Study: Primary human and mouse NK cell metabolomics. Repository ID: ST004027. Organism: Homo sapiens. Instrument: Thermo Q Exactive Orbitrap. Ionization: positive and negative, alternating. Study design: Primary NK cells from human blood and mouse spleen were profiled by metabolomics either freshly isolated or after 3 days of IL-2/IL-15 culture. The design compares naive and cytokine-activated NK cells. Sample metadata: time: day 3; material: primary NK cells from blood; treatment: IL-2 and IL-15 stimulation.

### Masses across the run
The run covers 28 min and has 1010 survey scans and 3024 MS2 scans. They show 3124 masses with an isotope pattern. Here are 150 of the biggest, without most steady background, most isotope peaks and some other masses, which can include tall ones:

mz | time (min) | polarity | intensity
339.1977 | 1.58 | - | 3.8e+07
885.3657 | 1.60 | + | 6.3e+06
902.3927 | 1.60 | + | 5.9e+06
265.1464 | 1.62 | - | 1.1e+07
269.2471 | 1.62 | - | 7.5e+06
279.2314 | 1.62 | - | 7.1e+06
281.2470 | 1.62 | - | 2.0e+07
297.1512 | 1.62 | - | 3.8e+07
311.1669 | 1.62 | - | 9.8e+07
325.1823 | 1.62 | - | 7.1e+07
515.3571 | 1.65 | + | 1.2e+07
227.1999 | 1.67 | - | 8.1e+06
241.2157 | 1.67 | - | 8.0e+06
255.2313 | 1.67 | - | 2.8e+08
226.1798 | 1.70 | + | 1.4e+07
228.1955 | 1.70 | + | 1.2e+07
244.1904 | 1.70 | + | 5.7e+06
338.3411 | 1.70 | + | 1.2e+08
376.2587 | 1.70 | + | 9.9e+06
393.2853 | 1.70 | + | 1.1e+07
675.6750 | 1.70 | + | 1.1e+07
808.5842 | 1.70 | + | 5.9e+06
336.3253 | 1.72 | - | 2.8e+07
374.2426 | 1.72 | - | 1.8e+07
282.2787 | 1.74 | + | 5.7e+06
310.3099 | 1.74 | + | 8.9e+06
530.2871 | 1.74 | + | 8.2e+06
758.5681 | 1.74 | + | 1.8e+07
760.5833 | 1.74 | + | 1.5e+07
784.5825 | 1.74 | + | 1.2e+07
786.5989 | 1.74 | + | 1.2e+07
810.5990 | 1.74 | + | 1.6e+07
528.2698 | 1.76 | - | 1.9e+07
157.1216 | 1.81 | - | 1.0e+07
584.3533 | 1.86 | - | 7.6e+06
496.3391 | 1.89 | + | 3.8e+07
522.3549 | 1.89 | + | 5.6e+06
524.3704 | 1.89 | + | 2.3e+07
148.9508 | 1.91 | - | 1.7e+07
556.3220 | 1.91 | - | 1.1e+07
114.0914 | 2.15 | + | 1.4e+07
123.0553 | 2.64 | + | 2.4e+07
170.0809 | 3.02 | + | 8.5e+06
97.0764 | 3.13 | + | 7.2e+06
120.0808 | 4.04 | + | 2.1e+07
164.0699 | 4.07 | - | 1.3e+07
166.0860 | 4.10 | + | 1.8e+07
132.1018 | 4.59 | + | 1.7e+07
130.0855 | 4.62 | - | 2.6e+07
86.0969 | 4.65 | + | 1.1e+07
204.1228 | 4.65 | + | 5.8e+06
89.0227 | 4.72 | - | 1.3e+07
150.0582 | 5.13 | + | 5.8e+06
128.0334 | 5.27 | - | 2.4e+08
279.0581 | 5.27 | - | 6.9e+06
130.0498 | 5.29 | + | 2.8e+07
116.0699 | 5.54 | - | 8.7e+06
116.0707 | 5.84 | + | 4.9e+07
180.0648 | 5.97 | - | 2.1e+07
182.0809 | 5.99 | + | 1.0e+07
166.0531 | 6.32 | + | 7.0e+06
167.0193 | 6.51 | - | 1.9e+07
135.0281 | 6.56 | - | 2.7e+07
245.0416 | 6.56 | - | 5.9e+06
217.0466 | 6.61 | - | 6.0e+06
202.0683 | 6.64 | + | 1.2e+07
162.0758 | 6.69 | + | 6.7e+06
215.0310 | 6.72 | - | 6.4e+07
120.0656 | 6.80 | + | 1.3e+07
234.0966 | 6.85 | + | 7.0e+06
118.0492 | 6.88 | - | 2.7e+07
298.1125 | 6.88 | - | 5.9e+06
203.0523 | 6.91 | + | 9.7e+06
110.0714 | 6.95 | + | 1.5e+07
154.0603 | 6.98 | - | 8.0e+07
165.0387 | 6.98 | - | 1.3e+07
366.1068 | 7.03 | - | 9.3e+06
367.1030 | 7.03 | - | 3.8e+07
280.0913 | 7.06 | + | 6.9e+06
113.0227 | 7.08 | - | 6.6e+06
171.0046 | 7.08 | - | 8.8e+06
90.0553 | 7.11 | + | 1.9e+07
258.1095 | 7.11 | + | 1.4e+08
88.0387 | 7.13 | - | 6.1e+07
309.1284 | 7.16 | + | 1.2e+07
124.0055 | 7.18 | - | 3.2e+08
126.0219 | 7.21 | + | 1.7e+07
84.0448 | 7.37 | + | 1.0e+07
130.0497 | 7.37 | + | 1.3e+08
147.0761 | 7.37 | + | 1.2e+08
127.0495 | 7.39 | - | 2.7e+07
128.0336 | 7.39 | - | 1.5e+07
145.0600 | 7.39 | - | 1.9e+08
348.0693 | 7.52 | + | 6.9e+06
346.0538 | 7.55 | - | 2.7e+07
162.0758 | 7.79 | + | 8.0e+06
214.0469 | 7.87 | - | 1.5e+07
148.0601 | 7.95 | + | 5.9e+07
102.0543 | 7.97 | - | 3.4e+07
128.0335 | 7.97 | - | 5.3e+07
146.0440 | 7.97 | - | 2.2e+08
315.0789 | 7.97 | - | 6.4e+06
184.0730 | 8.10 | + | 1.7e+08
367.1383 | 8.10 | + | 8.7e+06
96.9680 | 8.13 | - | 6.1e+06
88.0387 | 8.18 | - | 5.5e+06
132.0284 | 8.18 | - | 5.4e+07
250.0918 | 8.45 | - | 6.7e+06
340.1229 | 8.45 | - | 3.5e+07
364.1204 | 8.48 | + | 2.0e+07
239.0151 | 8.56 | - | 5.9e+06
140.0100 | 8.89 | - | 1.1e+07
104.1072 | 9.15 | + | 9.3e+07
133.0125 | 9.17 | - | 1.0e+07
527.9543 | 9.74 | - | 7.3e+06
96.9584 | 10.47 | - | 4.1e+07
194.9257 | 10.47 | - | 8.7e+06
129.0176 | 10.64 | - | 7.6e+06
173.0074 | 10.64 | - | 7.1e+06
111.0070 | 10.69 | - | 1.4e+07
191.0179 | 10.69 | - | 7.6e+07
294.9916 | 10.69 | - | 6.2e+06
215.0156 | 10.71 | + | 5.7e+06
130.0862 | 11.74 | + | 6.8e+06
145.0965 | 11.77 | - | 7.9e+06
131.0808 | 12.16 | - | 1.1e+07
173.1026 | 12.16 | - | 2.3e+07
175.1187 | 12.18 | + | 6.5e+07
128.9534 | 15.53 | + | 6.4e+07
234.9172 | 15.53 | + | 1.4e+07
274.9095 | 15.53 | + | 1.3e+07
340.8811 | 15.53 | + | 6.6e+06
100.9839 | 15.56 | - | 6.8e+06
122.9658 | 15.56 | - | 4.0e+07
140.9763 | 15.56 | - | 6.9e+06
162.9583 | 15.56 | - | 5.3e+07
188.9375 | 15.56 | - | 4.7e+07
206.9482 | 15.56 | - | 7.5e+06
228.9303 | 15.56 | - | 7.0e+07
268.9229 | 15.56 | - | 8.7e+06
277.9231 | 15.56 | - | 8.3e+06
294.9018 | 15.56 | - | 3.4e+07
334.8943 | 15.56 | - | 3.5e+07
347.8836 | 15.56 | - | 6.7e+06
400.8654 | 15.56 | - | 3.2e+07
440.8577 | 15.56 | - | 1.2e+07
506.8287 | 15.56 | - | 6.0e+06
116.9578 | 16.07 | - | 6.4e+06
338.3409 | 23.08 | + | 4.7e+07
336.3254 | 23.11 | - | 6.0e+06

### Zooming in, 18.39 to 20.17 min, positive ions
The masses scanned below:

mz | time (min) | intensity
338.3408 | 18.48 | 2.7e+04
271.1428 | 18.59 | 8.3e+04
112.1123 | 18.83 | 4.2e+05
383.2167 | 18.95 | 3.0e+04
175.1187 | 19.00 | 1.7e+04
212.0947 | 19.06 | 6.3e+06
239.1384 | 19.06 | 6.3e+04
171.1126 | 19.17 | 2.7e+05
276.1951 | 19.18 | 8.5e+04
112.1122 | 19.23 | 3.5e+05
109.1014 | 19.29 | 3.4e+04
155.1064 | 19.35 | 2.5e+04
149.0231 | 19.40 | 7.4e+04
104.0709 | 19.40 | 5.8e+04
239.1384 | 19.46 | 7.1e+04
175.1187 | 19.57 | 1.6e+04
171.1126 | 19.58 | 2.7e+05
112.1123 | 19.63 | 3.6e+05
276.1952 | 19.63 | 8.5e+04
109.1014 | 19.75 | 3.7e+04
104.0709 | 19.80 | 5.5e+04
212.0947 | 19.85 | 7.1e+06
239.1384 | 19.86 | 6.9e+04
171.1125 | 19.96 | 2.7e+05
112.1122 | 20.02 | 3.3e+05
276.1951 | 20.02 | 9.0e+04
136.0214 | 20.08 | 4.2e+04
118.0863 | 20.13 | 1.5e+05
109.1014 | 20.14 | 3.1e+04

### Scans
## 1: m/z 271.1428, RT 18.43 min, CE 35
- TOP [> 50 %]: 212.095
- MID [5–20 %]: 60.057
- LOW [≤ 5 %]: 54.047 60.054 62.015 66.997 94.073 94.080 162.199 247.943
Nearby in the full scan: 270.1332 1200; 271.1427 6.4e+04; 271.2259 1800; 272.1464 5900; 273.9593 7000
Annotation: Ion C16H19N2O2+; neutral C16H18N2O2, RDBE 9; structure open.

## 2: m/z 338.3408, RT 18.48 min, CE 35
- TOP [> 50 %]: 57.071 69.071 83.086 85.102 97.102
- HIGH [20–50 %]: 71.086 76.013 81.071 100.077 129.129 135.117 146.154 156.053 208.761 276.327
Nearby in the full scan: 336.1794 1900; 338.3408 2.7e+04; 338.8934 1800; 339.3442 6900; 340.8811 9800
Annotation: Probably FA 22:1 amide, C22H43NO, as [M+H]+.
Fragment ions: 57.071 C4H9+; 69.071 C5H9+; 71.086 C5H11+; 81.071 C6H9+; 83.086 C6H11+; 85.102 C6H13+; 97.102 C7H13+; 100.077 C5H10NO+; 129.129 C8H17O+; 135.117 C10H15+; 146.154 C8H20NO+

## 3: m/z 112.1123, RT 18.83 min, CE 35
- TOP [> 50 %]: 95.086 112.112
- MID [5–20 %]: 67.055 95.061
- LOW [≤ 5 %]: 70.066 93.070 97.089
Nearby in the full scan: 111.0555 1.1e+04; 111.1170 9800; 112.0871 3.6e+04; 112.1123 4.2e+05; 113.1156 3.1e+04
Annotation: Composition C7H14N+; not identified further.
Fragment ions: 67.055 C5H7+; 95.086 C7H11+; 112.112 precursor

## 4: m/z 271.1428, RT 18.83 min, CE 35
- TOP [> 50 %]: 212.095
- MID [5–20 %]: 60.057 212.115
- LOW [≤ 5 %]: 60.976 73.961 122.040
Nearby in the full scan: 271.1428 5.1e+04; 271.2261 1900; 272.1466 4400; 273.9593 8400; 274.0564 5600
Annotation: Ranked ion formulas (unconfirmed): C16H19N2O2+ 0.57. Top candidate: [M+H]+ of C16H18N2O2. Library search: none.

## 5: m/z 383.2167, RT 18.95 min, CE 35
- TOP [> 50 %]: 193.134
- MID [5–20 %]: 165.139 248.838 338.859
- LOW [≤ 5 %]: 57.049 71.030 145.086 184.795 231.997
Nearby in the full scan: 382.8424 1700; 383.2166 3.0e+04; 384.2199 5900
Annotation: Small ions: 165.139 C10H17N2+. Ranked ion formulas (unconfirmed): C19H31N2O6+ 0.21. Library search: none.

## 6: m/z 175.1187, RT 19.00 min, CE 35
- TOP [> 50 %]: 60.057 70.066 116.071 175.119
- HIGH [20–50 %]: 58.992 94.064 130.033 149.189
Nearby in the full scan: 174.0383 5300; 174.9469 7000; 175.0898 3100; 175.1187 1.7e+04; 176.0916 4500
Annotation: C6H15N4O2+; most likely C6H14N4O2 as [M+H]+. No structure assigned. Likely class: Carboxylic acids and derivatives.
Fragment ions: 70.066 C4H8N+; 116.071 C5H10NO2+; 175.119 precursor
Candidates for C6H14N4O2 [M+H]+, with the chance of each: Arginine, NC(N)=NCCCC(N)C(=O)O, p=33%; none of these, p=67%

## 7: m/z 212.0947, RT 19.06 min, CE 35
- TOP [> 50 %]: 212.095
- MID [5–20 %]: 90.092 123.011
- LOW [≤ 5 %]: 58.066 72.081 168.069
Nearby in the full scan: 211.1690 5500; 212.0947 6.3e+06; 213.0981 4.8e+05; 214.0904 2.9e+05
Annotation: Composition C7H18NO4S+; not identified further. Likely class: Organic sulfonic acids and derivatives.
Fragment ions: 58.066 C3H8N+; 72.081 C4H10N+; 90.092 C4H12NO+; 123.011 C3H7O3S+; 168.069 C5H14NO3S+; 212.095 precursor

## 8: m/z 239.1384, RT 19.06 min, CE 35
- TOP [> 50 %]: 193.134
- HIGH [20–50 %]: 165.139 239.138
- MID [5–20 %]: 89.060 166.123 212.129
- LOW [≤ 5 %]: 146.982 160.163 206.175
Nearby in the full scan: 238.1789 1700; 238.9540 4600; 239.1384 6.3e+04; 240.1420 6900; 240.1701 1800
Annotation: Composition C12H19N2O3+; not identified further.
Fragment ions: 165.139 C10H17N2+; 166.123 C10H16NO+; 193.134 C11H17N2O+; 212.129 C11H18NO3+; 239.138 precursor
Candidates for C12H18N2O3 [M+H]+, with the chance of each: O=C(O)C1C2CNCC(C2)C2CCCC(=O)N21, p=4%; 2-amino-6-(2-formyl-5-methylpyrrol-1-yl)hexanoic acid, Cc1ccc(C=O)n1CCCCC(N)C(=O)O (in silico), p=4%; O=C(O)C1CC2(CN1)CC1(CCCC1)NC2=O, p=3%; none of these, p=89%

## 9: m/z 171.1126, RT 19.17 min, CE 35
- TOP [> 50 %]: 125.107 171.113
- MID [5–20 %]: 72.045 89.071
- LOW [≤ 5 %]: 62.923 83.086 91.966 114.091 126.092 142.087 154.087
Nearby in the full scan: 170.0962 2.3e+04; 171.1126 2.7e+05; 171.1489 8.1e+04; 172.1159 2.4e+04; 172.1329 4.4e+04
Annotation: Composition C8H15N2O2+; not identified further.
Fragment ions: 72.045 C3H6NO+; 83.086 C6H11+; 89.071 C3H9N2O+; 125.107 C7H13N2+; 126.092 C7H12NO+; 154.087 C8H12NO2+; 171.113 precursor

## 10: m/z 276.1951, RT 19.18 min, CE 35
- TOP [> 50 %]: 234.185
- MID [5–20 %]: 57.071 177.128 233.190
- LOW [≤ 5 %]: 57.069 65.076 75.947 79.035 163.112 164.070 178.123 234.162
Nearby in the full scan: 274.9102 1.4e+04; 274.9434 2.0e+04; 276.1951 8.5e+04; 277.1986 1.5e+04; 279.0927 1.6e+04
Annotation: Composition C17H26NO2+; not identified further.
Fragment ions: 57.071 C4H9+; 177.128 C12H17O+; 233.190 C16H25O+; 234.185 C15H24NO+

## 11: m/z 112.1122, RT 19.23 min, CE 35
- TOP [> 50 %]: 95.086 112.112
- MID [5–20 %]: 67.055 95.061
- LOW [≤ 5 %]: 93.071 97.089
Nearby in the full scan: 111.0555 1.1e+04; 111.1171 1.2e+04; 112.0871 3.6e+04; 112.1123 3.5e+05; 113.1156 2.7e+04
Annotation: Composition C7H14N+; not identified further.
Fragment ions: 67.055 C5H7+; 95.086 C7H11+; 112.112 precursor

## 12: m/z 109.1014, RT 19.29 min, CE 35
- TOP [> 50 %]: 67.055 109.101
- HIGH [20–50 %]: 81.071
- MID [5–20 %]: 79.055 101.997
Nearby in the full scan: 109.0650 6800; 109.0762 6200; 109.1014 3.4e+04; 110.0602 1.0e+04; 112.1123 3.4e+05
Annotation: Composition C8H13+; not identified further.
Fragment ions: 67.055 C5H7+; 79.055 C6H7+; 81.071 C6H9+; 109.101 precursor

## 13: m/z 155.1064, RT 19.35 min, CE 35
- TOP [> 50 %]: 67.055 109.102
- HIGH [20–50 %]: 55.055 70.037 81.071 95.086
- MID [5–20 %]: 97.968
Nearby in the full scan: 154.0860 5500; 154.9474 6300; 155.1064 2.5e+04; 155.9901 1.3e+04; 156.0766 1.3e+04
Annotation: C9H15O2+; most likely C9H14O2 as [M+H]+. No structure assigned.
Fragment ions: 55.055 C4H7+; 67.055 C5H7+; 81.071 C6H9+; 95.086 C7H11+; 109.102 C8H13+

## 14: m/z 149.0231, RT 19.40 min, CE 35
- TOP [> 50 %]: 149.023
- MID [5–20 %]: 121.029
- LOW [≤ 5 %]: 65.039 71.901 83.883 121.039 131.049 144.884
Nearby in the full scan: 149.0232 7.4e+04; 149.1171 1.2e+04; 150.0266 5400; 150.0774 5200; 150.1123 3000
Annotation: Composition C8H5O3+; not identified further.
Fragment ions: 65.039 C5H5+; 121.029 C7H5O2+; 149.023 precursor

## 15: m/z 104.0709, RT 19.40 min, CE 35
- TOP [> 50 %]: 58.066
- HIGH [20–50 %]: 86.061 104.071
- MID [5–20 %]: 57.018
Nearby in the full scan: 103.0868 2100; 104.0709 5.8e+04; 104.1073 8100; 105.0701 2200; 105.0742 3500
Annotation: Composition C4H10NO2+; not identified further.
Fragment ions: 58.066 C3H8N+; 86.061 C4H8NO+; 104.071 precursor
Candidates for C4H9NO2 [M+H]+, with the chance of each: 2-(dimethylamino)-2-hydroxyacetaldehyde, CN(C)C(O)C=O, p=18%; Dimethylglycine, CN(C)CC(=O)O, p=9%; N-methyl-2-oxopropan-1-amine oxide, CC(=O)C[NH+](C)[O-], p=8%; none of these, p=65%

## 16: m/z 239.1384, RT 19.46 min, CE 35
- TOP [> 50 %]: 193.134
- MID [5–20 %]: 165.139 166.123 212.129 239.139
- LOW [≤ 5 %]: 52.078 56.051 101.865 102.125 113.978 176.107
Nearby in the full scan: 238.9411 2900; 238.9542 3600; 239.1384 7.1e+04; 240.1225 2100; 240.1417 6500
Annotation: Composition C12H19N2O3+; not identified further.
Fragment ions: 165.139 C10H17N2+; 166.123 C10H16NO+; 193.134 C11H17N2O+; 212.129 C11H18NO3+; 239.139 precursor
Candidates for C12H18N2O3 [M+H]+, with the chance of each: O=C(O)C1C2CNCC(C2)C2CCCC(=O)N21, p=4%; 2-amino-6-(2-formyl-5-methylpyrrol-1-yl)hexanoic acid, Cc1ccc(C=O)n1CCCCC(N)C(=O)O (in silico), p=4%; O=C(O)C1CC2(CN1)CC1(CCCC1)NC2=O, p=3%; none of these, p=89%

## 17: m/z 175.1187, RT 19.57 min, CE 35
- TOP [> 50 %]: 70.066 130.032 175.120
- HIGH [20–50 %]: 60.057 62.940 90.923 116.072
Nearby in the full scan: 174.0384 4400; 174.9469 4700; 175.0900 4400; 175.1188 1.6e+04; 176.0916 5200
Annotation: C6H15N4O2+; most likely C6H14N4O2 as [M+H]+. No structure assigned.
Fragment ions: 70.066 C4H8N+; 116.072 C5H10NO2+; 175.120 precursor
Candidates for C6H14N4O2 [M+H]+, with the chance of each: Arginine, NC(N)=NCCCC(N)C(=O)O, p=32%; none of these, p=68%

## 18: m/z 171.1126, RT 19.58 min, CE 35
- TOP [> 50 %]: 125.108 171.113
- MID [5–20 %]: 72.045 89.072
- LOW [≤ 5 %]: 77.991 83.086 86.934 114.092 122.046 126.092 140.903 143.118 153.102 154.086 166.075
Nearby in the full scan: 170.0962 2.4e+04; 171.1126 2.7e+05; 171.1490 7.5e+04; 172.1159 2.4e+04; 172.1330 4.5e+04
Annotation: Composition C8H15N2O2+; not identified further.
Fragment ions: 72.045 C3H6NO+; 89.072 C3H9N2O+; 114.092 C6H12NO+; 125.108 C7H13N2+; 126.092 C7H12NO+; 154.086 C8H12NO2+; 171.113 precursor

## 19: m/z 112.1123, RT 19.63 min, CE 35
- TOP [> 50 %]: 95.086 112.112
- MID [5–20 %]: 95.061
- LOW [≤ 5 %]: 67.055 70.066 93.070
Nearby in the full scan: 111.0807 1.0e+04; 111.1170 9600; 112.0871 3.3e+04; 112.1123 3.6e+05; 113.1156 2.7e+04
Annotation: Composition C7H14N+; not identified further.
Fragment ions: 67.055 C5H7+; 95.086 C7H11+; 112.112 precursor

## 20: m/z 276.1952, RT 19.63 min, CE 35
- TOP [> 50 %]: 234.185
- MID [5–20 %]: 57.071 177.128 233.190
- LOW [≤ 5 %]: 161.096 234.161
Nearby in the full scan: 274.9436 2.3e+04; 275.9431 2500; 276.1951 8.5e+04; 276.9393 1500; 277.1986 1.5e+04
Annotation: Composition C17H26NO2+; not identified further.
Fragment ions: 57.071 C4H9+; 177.128 C12H17O+; 233.190 C16H25O+; 234.185 C15H24NO+

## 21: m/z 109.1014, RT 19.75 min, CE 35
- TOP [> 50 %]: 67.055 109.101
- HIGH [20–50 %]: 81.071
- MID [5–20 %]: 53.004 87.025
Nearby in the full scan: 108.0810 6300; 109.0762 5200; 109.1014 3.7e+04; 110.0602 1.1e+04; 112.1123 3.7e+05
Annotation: Composition C8H13+; not identified further.
Fragment ions: 67.055 C5H7+; 81.071 C6H9+; 109.101 precursor

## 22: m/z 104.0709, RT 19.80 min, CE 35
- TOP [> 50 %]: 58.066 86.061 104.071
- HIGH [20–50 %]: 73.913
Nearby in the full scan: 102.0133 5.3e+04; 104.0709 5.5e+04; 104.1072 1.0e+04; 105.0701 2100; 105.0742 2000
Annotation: Composition C4H10NO2+; not identified further.
Fragment ions: 58.066 C3H8N+; 86.061 C4H8NO+; 104.071 precursor
Candidates for C4H9NO2 [M+H]+, with the chance of each: 1-amino-1-hydroxybutan-2-one, CCC(=O)C(N)O, p=23%; N-(2-hydroxypropan-2-yl)formamide, CC(C)(O)NC=O, p=5%; none of these, p=72%

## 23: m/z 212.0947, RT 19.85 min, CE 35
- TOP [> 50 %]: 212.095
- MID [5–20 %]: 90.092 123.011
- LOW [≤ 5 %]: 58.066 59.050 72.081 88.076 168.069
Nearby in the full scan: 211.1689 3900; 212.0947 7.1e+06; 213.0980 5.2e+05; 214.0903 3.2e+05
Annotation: Composition C7H18NO4S+; not identified further.
Fragment ions: 58.066 C3H8N+; 59.050 C3H7O+; 72.081 C4H10N+; 88.076 C4H10NO+; 90.092 C4H12NO+; 123.011 C3H7O3S+; 168.069 C5H14NO3S+; 212.095 precursor

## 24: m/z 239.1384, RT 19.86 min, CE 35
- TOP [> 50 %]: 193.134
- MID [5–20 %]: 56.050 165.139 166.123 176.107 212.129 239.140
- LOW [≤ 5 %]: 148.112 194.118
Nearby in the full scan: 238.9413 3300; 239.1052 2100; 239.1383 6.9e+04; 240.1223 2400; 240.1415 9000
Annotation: Composition C12H19N2O3+; not identified further.
Fragment ions: 56.050 C3H6N+; 148.112 C10H14N+; 165.139 C10H17N2+; 166.123 C10H16NO+; 176.107 C11H14NO+; 193.134 C11H17N2O+; 194.118 C11H16NO2+; 212.129 C11H18NO3+; 239.140 precursor
Candidates for C12H18N2O3 [M+H]+, with the chance of each: O=C(O)C1C2CNCC(C2)C2CCCC(=O)N21, p=4%; 2-amino-6-(2-formyl-5-methylpyrrol-1-yl)hexanoic acid, Cc1ccc(C=O)n1CCCCC(N)C(=O)O (in silico), p=4%; O=C(O)C1CC2(CN1)CC1(CCCC1)NC2=O, p=3%; none of these, p=89%

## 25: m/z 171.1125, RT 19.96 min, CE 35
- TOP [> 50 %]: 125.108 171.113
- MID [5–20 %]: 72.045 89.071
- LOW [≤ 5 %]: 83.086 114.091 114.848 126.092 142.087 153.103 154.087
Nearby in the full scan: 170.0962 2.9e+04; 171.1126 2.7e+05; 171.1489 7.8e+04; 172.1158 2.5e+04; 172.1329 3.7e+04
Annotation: Composition C8H15N2O2+; not identified further.
Fragment ions: 72.045 C3H6NO+; 89.071 C3H9N2O+; 125.108 C7H13N2+; 126.092 C7H12NO+; 154.087 C8H12NO2+; 171.113 precursor

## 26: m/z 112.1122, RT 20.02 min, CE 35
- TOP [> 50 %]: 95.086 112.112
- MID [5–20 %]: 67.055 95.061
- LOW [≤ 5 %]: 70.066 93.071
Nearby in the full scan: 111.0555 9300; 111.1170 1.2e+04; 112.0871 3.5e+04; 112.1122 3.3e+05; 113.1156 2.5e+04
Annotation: Composition C7H14N+; not identified further.
Fragment ions: 67.055 C5H7+; 95.086 C7H11+; 112.112 precursor

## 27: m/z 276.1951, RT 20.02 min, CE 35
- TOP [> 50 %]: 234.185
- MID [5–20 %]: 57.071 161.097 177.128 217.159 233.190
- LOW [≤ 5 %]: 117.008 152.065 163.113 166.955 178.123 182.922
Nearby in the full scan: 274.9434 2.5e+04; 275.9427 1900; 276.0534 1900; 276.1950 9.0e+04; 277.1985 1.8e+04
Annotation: Composition C17H26NO2+; not identified further.
Fragment ions: 57.071 C4H9+; 161.097 C11H13O+; 177.128 C12H17O+; 217.159 C15H21O+; 233.190 C16H25O+; 234.185 C15H24NO+
Candidates for C17H25NO2 [M+H]+, with the chance of each: CC(C)(C)c1cc(C2CC(=O)N2)cc(C(C)(C)C)c1O (in silico), p=10%; 3-(3,5-ditert-butyl-2-hydroxyphenyl)prop-2-enamide, CC(C)(C)c1cc(C=CC(N)=O)c(O)c(C(C)(C)C)c1, p=3%; none of these, p=87%

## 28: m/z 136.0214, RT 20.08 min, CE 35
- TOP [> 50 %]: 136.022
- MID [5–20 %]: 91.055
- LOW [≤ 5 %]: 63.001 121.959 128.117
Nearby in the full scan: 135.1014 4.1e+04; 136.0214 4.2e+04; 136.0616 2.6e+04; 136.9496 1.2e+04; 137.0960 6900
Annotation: Tentative composition C7H6NS+.

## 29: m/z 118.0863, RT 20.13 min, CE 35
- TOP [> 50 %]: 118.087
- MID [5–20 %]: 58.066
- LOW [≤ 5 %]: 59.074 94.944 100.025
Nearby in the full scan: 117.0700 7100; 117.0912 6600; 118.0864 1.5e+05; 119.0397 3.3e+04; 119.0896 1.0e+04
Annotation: Composition C5H12NO2+; not identified further.
Fragment ions: 58.066 C3H8N+; 118.087 precursor

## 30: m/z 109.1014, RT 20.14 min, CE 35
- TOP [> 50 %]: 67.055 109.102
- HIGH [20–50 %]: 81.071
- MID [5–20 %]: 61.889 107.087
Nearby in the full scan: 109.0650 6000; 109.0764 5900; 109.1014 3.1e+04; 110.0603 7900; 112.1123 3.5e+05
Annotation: Composition C8H13+; not identified further.
Fragment ions: 67.055 C5H7+; 81.071 C6H9+; 109.102 precursor

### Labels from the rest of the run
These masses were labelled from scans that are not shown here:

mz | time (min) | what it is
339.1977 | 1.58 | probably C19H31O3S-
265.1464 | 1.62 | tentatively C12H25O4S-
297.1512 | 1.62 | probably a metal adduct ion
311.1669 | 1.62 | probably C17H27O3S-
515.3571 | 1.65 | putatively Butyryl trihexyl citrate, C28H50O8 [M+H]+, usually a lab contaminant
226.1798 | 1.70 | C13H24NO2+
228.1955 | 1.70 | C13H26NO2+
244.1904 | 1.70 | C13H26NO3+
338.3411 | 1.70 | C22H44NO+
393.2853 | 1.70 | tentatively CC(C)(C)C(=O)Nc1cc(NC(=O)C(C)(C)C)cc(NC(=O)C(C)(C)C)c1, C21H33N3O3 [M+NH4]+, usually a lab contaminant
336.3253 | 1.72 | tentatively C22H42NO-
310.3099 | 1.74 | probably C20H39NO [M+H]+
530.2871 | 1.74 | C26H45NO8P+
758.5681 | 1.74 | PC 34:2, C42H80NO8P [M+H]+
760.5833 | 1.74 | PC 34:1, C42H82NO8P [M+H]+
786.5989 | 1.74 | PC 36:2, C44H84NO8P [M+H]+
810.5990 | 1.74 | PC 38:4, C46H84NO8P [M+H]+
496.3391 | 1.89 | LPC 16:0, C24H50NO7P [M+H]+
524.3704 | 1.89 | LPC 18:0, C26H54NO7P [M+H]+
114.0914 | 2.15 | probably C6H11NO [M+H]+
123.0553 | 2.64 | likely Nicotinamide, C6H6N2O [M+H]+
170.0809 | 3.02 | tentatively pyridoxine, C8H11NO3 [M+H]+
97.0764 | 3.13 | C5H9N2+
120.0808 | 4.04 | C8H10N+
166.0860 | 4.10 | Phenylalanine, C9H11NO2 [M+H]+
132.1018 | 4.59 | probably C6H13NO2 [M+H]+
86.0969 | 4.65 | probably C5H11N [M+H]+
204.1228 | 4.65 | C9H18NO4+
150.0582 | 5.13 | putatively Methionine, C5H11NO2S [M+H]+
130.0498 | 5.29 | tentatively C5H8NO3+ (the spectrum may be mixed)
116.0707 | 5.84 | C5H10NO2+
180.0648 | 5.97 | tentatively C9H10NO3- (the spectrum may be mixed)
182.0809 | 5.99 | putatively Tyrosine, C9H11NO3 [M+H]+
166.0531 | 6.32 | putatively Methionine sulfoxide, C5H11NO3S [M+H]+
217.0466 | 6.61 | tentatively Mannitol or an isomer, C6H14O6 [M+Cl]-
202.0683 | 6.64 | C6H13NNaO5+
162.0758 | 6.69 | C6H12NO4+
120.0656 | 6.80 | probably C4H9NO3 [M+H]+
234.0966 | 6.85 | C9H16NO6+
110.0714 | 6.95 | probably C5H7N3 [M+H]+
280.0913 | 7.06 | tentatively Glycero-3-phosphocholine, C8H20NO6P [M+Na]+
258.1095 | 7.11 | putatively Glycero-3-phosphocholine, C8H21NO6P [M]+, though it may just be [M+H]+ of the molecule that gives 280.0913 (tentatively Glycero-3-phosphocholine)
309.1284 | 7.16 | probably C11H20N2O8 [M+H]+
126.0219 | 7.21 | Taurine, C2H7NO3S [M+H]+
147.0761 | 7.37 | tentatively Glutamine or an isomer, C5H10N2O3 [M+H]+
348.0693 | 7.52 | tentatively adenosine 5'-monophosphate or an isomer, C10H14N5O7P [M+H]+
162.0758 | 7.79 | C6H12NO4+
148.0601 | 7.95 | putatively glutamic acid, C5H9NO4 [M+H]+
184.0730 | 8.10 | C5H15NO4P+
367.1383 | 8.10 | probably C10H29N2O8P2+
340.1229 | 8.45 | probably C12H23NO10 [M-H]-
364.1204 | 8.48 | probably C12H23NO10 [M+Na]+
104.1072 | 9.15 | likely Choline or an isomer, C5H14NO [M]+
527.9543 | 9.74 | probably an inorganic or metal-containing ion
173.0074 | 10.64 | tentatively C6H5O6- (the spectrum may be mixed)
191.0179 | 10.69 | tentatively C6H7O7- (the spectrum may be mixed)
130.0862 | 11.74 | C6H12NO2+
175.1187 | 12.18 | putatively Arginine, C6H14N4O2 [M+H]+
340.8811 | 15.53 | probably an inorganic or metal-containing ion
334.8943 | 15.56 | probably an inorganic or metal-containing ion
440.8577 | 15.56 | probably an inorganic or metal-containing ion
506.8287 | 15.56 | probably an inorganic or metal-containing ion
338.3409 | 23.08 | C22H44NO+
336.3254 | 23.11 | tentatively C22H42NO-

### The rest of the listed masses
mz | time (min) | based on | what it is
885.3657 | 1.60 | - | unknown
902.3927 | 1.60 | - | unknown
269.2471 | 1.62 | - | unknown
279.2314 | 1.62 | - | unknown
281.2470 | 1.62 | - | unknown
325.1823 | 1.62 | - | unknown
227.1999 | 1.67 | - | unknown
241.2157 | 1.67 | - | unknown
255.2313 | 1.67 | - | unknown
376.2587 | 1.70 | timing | probably [M+H]+ of the molecule that gives 393.2853 (C21H33N3O3), usually a lab contaminant
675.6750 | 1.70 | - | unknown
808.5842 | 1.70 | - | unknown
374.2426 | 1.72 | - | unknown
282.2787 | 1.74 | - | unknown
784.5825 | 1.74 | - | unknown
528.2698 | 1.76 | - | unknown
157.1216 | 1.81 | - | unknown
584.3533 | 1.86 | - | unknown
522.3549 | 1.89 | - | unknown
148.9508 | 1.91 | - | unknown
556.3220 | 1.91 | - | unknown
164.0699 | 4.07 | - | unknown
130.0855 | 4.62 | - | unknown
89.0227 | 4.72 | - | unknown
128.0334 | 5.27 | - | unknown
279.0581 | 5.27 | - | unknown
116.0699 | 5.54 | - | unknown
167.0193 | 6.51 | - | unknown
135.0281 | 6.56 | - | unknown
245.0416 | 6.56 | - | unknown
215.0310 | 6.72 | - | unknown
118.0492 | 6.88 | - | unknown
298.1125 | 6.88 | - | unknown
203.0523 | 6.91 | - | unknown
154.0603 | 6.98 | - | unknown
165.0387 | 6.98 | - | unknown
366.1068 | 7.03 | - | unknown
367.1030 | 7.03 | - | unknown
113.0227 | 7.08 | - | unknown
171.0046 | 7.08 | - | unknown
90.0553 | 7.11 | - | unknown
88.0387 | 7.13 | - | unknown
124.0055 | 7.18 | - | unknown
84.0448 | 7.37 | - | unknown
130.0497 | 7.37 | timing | probably [M+H-NH3]+ of the molecule that gives 147.0761 (tentatively Glutamine or an isomer)
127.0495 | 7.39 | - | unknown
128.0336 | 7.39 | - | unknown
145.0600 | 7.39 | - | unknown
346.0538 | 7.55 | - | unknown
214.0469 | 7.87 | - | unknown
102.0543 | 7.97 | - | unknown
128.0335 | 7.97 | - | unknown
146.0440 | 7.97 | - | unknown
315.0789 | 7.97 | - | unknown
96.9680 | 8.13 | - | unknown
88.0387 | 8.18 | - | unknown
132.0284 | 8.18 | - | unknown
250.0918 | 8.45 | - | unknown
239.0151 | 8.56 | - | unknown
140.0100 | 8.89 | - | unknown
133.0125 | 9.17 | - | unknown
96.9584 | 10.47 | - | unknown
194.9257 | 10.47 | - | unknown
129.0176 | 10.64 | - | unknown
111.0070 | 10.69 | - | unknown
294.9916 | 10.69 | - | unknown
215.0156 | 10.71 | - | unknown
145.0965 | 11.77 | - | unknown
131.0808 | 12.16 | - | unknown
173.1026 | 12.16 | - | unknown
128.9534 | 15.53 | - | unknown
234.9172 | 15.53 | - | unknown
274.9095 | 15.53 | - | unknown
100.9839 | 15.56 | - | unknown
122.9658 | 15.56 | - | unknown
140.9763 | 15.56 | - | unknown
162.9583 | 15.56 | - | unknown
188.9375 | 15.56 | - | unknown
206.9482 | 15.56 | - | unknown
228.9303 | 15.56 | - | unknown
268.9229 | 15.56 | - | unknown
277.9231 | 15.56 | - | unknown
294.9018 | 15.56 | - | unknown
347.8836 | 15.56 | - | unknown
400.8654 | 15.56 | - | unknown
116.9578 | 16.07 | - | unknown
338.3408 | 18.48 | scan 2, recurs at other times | likely FA 22:1 amide, C22H43NO [M+H]+, usually a lab contaminant (perhaps background, or a peak's tail)
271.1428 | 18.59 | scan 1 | C16H19N2O2+
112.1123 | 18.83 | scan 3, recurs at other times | C7H14N+ (perhaps background, or a peak's tail)
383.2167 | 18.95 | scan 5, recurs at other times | unknown (perhaps background, or a peak's tail)
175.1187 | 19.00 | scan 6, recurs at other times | probably C6H14N4O2 [M+H]+ (perhaps background, or a peak's tail)
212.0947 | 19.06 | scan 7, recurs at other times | C7H18NO4S+ (perhaps background, or a peak's tail)
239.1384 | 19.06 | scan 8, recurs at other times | C12H19N2O3+ (perhaps background, or a peak's tail)
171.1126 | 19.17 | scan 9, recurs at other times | C8H15N2O2+ (perhaps background, or a peak's tail)
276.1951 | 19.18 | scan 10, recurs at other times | C17H26NO2+ (perhaps background, or a peak's tail)
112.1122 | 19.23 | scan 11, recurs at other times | C7H14N+ (perhaps background, or a peak's tail)
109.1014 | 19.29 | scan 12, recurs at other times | C8H13+ (perhaps background, or a peak's tail)
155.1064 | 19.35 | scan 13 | probably C9H14O2 [M+H]+
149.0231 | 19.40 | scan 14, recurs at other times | C8H5O3+ (perhaps background, or a peak's tail)
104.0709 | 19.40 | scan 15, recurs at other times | C4H10NO2+ (perhaps background, or a peak's tail)
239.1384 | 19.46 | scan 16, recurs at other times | C12H19N2O3+ (perhaps background, or a peak's tail)
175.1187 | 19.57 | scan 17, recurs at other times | probably C6H14N4O2 [M+H]+ (perhaps background, or a peak's tail)
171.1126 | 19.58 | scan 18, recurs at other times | C8H15N2O2+ (perhaps background, or a peak's tail)
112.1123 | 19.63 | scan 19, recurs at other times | C7H14N+ (perhaps background, or a peak's tail)
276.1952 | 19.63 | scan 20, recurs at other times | C17H26NO2+ (perhaps background, or a peak's tail)
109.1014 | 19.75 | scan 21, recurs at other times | C8H13+ (perhaps background, or a peak's tail)
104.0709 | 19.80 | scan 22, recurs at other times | C4H10NO2+ (perhaps background, or a peak's tail)
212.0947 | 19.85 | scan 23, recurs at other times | C7H18NO4S+ (perhaps background, or a peak's tail)
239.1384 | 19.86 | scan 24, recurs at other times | C12H19N2O3+ (perhaps background, or a peak's tail)
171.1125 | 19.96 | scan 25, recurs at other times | C8H15N2O2+ (perhaps background, or a peak's tail)
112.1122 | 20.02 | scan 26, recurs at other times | C7H14N+ (perhaps background, or a peak's tail)
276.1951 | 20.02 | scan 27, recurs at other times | C17H26NO2+ (perhaps background, or a peak's tail)
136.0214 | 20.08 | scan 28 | tentatively C7H6NS+
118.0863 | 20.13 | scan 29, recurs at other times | C5H12NO2+ (perhaps background, or a peak's tail)
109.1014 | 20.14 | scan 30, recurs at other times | C8H13+ (perhaps background, or a peak's tail)

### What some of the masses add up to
- At 1.70 min, 2 masses probably come from one molecule, tentatively CC(C)(C)C(=O)Nc1cc(NC(=O)C(C)(C)C)cc(NC(=O)C(C)(C)C)c1 (C21H33N3O3), usually a lab contaminant: 393.2853 [M+NH4]+ and 376.2587 [M+H]+.
- At 7.37 min, 2 masses probably come from one molecule, tentatively Glutamine or an isomer (C5H10N2O3): 147.0761 [M+H]+ and 130.0497 [M+H-NH3]+.